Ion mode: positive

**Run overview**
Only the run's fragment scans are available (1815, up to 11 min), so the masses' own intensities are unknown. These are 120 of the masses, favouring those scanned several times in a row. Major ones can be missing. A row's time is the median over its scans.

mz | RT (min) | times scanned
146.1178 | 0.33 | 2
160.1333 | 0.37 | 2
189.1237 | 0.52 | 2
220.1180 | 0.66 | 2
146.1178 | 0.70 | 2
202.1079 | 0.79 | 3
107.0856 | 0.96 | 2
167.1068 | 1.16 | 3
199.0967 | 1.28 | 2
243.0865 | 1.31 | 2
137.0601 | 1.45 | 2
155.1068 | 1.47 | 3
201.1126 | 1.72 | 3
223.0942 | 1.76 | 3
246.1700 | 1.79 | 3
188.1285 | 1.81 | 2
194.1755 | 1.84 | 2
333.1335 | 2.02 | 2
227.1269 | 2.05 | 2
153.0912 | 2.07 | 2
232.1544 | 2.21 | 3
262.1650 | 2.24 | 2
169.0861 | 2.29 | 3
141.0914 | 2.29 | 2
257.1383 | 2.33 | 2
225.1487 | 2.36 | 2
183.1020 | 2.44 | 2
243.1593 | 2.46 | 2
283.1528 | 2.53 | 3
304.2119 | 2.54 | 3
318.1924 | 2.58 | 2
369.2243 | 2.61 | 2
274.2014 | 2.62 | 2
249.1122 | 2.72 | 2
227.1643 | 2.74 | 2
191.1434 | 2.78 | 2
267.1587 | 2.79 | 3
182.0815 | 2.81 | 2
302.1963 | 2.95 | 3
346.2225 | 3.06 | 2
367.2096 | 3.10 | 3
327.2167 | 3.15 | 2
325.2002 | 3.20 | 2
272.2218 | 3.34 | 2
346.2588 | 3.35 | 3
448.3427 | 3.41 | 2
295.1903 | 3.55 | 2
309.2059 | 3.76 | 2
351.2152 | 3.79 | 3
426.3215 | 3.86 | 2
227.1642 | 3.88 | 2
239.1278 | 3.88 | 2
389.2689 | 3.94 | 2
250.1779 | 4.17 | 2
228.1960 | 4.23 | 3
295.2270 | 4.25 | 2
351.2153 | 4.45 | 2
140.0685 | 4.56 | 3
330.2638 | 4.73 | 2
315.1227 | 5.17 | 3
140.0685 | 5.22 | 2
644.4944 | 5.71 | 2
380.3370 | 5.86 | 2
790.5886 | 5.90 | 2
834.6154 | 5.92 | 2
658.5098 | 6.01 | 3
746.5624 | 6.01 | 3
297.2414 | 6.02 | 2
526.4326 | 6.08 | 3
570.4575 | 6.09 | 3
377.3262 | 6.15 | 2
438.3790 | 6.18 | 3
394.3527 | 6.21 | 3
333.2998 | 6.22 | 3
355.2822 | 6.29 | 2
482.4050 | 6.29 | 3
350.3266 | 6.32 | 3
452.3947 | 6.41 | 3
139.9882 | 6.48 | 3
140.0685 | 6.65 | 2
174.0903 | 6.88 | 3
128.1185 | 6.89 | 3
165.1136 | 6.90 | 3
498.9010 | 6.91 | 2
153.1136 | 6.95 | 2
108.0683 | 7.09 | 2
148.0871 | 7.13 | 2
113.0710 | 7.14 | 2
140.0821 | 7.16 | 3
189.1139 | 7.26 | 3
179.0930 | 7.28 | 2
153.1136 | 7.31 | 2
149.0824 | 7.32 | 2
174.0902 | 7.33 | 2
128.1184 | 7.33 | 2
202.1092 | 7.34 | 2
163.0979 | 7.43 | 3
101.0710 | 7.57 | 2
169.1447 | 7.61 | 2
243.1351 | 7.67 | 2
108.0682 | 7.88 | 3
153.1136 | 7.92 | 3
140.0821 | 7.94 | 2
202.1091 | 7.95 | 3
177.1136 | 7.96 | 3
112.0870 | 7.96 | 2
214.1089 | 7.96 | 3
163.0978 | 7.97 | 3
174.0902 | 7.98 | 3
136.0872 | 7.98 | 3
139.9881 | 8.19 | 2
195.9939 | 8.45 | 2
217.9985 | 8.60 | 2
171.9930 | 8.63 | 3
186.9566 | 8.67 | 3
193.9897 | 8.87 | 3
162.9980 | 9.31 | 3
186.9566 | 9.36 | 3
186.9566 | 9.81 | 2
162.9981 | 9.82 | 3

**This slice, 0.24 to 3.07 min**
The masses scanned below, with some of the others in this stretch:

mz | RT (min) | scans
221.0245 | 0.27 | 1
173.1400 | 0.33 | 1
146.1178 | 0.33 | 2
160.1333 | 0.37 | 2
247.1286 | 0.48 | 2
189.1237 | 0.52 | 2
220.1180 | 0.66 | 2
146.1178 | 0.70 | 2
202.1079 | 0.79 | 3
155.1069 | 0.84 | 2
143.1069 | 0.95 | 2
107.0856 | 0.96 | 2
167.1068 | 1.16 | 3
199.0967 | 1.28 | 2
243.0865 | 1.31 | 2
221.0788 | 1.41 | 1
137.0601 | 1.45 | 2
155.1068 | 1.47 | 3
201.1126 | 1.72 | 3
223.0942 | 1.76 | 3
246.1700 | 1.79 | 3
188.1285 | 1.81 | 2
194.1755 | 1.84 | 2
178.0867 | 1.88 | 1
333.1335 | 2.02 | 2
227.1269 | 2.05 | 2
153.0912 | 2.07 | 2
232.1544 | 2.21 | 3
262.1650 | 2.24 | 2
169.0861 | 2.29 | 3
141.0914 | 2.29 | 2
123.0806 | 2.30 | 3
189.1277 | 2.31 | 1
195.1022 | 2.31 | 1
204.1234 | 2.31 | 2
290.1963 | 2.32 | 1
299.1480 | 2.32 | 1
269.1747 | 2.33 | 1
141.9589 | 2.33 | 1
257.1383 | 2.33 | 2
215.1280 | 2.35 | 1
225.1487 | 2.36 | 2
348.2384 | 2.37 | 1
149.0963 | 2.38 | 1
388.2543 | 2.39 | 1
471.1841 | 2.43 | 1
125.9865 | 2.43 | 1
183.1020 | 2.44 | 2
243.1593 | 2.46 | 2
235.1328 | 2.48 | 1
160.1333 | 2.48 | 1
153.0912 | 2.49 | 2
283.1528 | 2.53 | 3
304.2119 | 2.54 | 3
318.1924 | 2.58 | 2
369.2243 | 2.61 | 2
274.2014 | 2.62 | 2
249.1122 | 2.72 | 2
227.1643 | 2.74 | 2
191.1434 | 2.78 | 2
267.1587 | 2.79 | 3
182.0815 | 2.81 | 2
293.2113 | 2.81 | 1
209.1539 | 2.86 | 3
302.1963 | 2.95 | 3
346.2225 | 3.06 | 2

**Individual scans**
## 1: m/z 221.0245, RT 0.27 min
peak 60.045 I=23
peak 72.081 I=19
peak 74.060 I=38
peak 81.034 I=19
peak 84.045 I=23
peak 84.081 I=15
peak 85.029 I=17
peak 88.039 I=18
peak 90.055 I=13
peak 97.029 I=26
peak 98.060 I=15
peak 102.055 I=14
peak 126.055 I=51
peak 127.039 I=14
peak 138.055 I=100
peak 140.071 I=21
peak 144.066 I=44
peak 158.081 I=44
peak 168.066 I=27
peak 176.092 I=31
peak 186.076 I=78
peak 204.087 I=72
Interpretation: By mass alone: 126.055 C6H8NO2+, 97.029 C5H5O2+, 84.045 C4H6NO+, 74.060 C3H8NO+, 60.045 C2H6NO+.

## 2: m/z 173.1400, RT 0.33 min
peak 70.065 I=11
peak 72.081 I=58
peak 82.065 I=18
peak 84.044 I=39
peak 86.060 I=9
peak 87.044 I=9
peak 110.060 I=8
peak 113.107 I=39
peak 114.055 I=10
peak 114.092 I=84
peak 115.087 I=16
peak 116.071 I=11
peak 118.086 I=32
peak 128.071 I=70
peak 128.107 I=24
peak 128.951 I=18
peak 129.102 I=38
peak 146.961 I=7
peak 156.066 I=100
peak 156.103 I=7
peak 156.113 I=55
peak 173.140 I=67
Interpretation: Neutral losses: NH3 to 156.113. Tentative composition C7H17N4O+.

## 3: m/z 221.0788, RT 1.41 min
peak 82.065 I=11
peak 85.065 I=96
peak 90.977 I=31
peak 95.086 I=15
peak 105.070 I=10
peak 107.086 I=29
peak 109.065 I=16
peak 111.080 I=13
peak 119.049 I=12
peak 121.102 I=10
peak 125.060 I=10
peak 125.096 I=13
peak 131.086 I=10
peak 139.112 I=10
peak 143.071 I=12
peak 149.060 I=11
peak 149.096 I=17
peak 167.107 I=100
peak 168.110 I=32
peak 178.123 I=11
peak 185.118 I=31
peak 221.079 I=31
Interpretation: Tentative composition C10H14NaO4+. This ion alone may not settle the call.

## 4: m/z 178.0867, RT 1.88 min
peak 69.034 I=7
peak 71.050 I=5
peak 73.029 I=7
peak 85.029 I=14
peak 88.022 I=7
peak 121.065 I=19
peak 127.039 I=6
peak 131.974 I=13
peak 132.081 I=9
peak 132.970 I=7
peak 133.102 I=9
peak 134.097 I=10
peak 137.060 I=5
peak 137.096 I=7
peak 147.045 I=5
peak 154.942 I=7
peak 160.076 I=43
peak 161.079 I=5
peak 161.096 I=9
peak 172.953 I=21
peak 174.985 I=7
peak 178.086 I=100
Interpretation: Neutral losses: H2O to 160.076, CH5N to 147.045, CO2 to 134.097, CH2O2 to 132.081. Tentative composition C10H12NO2+.

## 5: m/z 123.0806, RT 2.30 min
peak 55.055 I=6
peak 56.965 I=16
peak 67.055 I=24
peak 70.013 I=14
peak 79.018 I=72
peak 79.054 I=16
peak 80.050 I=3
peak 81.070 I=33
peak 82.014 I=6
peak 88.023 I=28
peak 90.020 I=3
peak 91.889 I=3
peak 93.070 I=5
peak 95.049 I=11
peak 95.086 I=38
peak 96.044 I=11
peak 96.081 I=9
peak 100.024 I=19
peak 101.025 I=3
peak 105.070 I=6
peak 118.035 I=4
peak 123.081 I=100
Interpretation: Neutral losses: CO to 95.086, C2H4 to 95.049, C2H2O to 81.070. Ion C8H11O+, likely [M+H]+ of C8H10O; structure open.

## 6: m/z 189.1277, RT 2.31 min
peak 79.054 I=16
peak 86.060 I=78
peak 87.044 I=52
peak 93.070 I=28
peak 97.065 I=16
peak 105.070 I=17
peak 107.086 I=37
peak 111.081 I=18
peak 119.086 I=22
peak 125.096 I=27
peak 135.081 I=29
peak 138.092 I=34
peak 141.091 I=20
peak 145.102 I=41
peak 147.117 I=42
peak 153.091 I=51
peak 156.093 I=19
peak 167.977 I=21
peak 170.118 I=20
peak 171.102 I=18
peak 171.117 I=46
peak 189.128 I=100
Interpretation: Neutral losses: H2O to 171.117, C2H2O to 147.117, C6H6 to 111.081. By mass alone: 171.117 C13H15+, 147.117 C11H15+, 145.102 C11H13+, 135.081 C9H11O+, 107.086 C8H11+.

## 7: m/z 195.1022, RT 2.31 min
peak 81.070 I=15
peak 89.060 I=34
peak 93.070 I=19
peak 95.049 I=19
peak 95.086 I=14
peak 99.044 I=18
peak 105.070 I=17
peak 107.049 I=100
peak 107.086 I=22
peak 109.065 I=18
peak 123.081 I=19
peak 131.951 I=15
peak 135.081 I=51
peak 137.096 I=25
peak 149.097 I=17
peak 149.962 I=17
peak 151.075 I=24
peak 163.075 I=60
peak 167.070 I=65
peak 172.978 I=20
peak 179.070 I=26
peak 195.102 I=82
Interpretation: Neutral losses: C2H4 to 167.070, CH4O to 163.075, CH2O2 to 149.097, C2H4O2 to 135.081. Ion C11H15O3+, likely [M+H]+ of C11H14O3; structure open.

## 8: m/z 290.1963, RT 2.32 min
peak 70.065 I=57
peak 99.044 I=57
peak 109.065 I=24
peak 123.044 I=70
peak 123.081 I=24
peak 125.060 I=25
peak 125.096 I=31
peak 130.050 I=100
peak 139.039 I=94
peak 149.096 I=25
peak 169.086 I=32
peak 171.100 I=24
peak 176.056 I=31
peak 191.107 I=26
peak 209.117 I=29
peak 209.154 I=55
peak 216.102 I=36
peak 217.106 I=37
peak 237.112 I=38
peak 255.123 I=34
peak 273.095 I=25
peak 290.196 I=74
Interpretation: Tentative composition C14H28NO5+.

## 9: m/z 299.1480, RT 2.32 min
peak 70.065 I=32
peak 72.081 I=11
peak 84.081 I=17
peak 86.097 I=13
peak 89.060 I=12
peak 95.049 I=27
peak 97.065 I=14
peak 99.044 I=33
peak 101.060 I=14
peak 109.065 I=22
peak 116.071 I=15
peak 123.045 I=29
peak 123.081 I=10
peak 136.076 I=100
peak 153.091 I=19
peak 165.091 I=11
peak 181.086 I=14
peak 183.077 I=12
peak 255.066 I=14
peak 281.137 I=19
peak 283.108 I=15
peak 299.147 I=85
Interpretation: Neutral losses: H2O to 281.137, C6H10O4 to 153.091. By mass alone: 136.076 C8H10NO+, 109.065 C7H9O+, 99.044 C5H7O2+, 95.049 C6H7O+, 70.065 C4H8N+.

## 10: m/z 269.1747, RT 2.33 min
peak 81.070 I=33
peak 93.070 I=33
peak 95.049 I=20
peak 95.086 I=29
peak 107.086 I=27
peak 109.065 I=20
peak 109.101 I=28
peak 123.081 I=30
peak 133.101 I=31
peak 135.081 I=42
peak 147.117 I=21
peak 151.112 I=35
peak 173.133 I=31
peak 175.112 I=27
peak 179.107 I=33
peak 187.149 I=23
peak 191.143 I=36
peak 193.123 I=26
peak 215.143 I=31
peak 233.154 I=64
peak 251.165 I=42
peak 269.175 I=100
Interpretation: Neutral losses: H2O to 251.165, 2 H2O to 233.154, 3 H2O to 215.143. By mass alone: 151.112 C10H15O+, 135.081 C9H11O+, 133.101 C10H13+, 93.070 C7H9+, 81.070 C6H9+.

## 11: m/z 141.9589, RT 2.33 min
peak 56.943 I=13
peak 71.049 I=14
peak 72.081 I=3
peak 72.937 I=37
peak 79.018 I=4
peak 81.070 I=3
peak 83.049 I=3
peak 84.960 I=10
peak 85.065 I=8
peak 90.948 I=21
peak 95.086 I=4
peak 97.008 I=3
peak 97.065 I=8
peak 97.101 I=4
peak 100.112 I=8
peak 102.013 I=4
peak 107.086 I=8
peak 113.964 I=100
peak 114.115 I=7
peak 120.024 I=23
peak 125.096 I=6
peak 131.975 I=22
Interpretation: Reads as inorganic or metal-containing ion.

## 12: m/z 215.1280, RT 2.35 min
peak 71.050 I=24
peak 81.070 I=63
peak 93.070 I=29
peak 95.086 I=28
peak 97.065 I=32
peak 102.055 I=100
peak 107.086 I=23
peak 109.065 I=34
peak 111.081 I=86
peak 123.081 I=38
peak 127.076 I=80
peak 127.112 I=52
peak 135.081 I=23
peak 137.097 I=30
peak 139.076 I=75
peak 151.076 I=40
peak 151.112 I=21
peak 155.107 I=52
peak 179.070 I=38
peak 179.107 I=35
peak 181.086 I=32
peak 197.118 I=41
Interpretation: Neutral losses: H2O to 197.118, 2 H2O to 179.107, C2H4O2 to 155.107, CH2O2 + H2O to 151.112. By mass alone: 139.076 C8H11O2+, 127.112 C8H15O+, 127.076 C7H11O2+, 111.081 C7H11O+, 81.070 C6H9+.

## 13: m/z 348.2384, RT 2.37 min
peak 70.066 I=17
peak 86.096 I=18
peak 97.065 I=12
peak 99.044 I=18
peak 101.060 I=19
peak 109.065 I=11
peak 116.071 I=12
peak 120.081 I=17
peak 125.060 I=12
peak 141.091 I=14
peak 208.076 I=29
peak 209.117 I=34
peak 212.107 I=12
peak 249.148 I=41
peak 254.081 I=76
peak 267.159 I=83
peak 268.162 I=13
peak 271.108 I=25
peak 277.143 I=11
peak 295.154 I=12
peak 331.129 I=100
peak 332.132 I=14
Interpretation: By mass alone: 120.081 C8H10N+, 101.060 C5H9O2+, 99.044 C5H7O2+, 86.096 C5H12N+, 70.066 C4H8N+.

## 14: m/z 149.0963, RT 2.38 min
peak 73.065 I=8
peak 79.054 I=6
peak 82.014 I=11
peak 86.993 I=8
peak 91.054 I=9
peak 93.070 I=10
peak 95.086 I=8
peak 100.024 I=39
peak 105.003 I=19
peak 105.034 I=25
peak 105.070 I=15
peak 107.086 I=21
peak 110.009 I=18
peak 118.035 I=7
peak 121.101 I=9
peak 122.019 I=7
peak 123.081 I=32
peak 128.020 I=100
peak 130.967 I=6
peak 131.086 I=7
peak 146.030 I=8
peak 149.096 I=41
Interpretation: Neutral losses: C2H2O to 107.086. Tentative composition C10H13O+. Some main peaks are unassigned, so the spectrum may be mixed.

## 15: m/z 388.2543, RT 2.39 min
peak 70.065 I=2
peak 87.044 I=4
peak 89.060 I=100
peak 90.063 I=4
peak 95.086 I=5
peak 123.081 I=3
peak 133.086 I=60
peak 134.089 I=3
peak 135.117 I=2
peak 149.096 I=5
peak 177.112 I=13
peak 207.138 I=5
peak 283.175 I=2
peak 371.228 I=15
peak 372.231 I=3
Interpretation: Neutral losses: NH3 to 371.228. [M+NH4]+ of C16H34O9, probably Octaethylene glycol, OCCOCCOCCOCCOCCOCCOCCOCCO.
Chance of each structure for C16H34O9 [M+NH4]+: Octaethylene glycol, OCCOCCOCCOCCOCCOCCOCCOCCO, p=0.88; not listed, p=0.12

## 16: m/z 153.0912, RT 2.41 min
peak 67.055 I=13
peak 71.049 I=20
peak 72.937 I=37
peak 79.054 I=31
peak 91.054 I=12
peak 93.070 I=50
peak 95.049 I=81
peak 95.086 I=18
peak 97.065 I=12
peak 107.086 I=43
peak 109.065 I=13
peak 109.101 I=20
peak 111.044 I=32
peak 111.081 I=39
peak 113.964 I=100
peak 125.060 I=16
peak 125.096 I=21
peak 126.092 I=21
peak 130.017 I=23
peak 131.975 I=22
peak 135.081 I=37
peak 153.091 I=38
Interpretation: Neutral losses: H2O to 135.081, C2H2O to 111.081, CH2O2 to 107.086, C2H4O2 to 93.070. The ion is C9H13O2+.

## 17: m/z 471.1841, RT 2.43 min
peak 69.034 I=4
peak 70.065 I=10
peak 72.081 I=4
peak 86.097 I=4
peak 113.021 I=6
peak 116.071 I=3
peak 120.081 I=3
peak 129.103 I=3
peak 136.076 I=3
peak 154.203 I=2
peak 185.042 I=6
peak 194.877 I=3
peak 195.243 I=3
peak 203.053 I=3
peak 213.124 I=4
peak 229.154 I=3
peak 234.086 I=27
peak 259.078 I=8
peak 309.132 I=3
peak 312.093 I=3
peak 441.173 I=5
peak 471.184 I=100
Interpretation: Neutral losses: CH2O to 441.173, C6H10O5 to 309.132. By mass alone: 120.081 C8H10N+, 86.097 C5H12N+, 72.081 C4H10N+, 70.065 C4H8N+, 69.034 C4H5O+.

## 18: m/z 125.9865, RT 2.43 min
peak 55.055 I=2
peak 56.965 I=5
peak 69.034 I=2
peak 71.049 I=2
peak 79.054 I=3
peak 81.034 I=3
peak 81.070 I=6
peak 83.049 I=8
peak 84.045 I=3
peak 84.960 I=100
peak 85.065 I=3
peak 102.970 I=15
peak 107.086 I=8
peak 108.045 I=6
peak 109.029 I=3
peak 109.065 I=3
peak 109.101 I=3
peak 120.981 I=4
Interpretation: Probably not a sample metabolite as such: calcium adduct ion, CaC3H4NO2+. This scan alone may not settle the call.

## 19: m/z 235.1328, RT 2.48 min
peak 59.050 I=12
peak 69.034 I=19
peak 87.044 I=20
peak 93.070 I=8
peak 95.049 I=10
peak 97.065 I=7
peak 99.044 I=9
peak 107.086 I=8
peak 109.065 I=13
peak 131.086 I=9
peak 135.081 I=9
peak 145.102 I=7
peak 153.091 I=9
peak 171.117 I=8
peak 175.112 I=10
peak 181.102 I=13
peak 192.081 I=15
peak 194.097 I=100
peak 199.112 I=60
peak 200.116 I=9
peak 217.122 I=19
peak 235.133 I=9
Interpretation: Neutral losses: H2O to 217.122, 2 H2O to 199.112, 3 H2O to 181.102. Ion C14H19O3+, likely [M+H]+ of C14H18O3; structure open.
Chance of each structure for C14H18O3 [M+H]+: Pterosin C, Cc1cc2c(c(C)c1CCO)C(=O)C(C)C2O, p=0.05; O=C1CCC2C(=CC=C3CC(O)C(O)CC32)C1, p=0.05; not listed, p=0.90

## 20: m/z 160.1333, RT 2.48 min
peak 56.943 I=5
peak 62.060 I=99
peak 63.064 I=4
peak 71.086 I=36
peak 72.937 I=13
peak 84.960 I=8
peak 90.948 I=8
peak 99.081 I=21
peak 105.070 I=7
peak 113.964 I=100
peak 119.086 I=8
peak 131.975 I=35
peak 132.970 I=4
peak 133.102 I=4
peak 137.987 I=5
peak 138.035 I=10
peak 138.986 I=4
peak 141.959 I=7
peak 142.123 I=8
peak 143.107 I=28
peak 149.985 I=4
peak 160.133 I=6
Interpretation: Neutral losses: NH3 to 143.107. The ion is C8H18NO2+.

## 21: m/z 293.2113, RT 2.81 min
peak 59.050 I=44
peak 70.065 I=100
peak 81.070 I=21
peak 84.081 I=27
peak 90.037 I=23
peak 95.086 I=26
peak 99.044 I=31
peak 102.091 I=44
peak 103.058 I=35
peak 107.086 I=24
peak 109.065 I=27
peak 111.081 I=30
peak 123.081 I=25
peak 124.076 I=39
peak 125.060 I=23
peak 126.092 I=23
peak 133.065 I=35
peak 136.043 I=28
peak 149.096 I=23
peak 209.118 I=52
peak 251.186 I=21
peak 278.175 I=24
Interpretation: By mass alone: 111.081 C7H11O+, 102.091 C5H12NO+, 99.044 C5H7O2+, 70.065 C4H8N+, 59.050 C3H7O+.

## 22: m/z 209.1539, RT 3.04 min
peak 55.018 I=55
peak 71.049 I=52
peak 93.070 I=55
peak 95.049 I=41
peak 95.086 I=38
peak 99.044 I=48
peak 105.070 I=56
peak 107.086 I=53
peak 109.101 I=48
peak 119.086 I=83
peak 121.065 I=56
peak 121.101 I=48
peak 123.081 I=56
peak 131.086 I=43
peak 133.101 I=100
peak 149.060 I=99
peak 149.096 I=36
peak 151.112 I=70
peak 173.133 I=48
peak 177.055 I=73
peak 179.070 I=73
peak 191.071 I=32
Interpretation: The ion is C13H21O2+.

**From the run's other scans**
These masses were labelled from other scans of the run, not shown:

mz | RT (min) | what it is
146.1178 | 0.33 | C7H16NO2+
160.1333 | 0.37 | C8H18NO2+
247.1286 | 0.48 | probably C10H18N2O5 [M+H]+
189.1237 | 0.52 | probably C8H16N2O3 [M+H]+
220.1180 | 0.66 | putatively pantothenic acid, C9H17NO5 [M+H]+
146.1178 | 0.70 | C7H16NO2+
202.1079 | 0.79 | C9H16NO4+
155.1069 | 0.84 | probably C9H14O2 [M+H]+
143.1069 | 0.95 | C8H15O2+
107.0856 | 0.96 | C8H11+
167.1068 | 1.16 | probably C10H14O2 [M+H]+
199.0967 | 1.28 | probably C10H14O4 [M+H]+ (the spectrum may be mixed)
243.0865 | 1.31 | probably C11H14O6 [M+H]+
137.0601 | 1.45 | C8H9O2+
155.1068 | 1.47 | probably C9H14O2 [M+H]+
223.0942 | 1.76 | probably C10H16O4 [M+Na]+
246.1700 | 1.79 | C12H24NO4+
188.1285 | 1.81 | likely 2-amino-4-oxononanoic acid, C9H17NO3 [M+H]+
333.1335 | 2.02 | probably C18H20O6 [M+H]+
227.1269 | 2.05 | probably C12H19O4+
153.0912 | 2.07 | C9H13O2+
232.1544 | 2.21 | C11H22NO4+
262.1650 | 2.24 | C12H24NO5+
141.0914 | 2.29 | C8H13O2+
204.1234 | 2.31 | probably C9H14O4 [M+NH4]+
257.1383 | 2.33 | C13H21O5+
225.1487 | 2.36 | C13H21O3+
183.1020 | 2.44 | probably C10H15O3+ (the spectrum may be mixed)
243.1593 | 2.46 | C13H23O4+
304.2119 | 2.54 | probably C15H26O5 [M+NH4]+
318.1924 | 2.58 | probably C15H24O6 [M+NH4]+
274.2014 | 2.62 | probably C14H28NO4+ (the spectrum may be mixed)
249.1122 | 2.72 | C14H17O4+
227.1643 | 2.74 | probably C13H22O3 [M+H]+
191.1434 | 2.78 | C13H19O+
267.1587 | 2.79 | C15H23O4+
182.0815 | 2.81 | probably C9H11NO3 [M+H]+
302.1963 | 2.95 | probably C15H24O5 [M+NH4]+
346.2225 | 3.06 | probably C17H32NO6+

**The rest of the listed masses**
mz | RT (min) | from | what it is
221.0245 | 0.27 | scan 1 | unknown
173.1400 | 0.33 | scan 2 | tentatively C7H17N4O+
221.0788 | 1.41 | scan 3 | tentatively C10H14NaO4+
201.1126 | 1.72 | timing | probably [M+H]+ of the molecule that gives 223.0942 (C10H16O4)
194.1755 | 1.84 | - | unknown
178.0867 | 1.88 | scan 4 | tentatively C10H12NO2+
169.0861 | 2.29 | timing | probably [M+H-H2O]+ of the molecule that gives 204.1234 (C9H14O4)
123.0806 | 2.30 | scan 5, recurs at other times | probably C8H10O [M+H]+ (perhaps background, or a peak's tail)
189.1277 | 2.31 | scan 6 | unknown
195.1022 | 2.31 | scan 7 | probably C11H14O3 [M+H]+
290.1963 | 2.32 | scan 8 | tentatively C14H28NO5+
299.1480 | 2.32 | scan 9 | unknown
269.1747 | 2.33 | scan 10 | unknown
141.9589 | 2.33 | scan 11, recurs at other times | probably an inorganic or metal-containing ion (perhaps background, or a peak's tail)
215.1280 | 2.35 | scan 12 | unknown
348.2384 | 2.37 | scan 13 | unknown
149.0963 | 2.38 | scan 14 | tentatively C10H13O+ (the spectrum may be mixed)
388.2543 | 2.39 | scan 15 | likely Octaethylene glycol, C16H34O9 [M+NH4]+, usually a lab contaminant
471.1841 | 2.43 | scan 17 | unknown
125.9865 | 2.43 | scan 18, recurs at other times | probably a calcium adduct ion (perhaps background, or a peak's tail)
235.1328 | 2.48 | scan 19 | probably C14H18O3 [M+H]+
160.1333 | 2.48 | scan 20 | C8H18NO2+
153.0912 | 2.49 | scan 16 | C9H13O2+
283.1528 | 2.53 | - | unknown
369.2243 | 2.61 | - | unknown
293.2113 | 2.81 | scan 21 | unknown
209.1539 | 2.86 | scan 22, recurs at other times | C13H21O2+ (perhaps background, or a peak's tail)

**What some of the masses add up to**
- At 1.76 min, 2 masses probably come from one molecule, C10H16O4: 223.0942 [M+Na]+ and 201.1126 [M+H]+.
- At 2.31 min, 2 masses probably come from one molecule, C9H14O4: 204.1234 [M+NH4]+ and 169.0861 [M+H-H2O]+.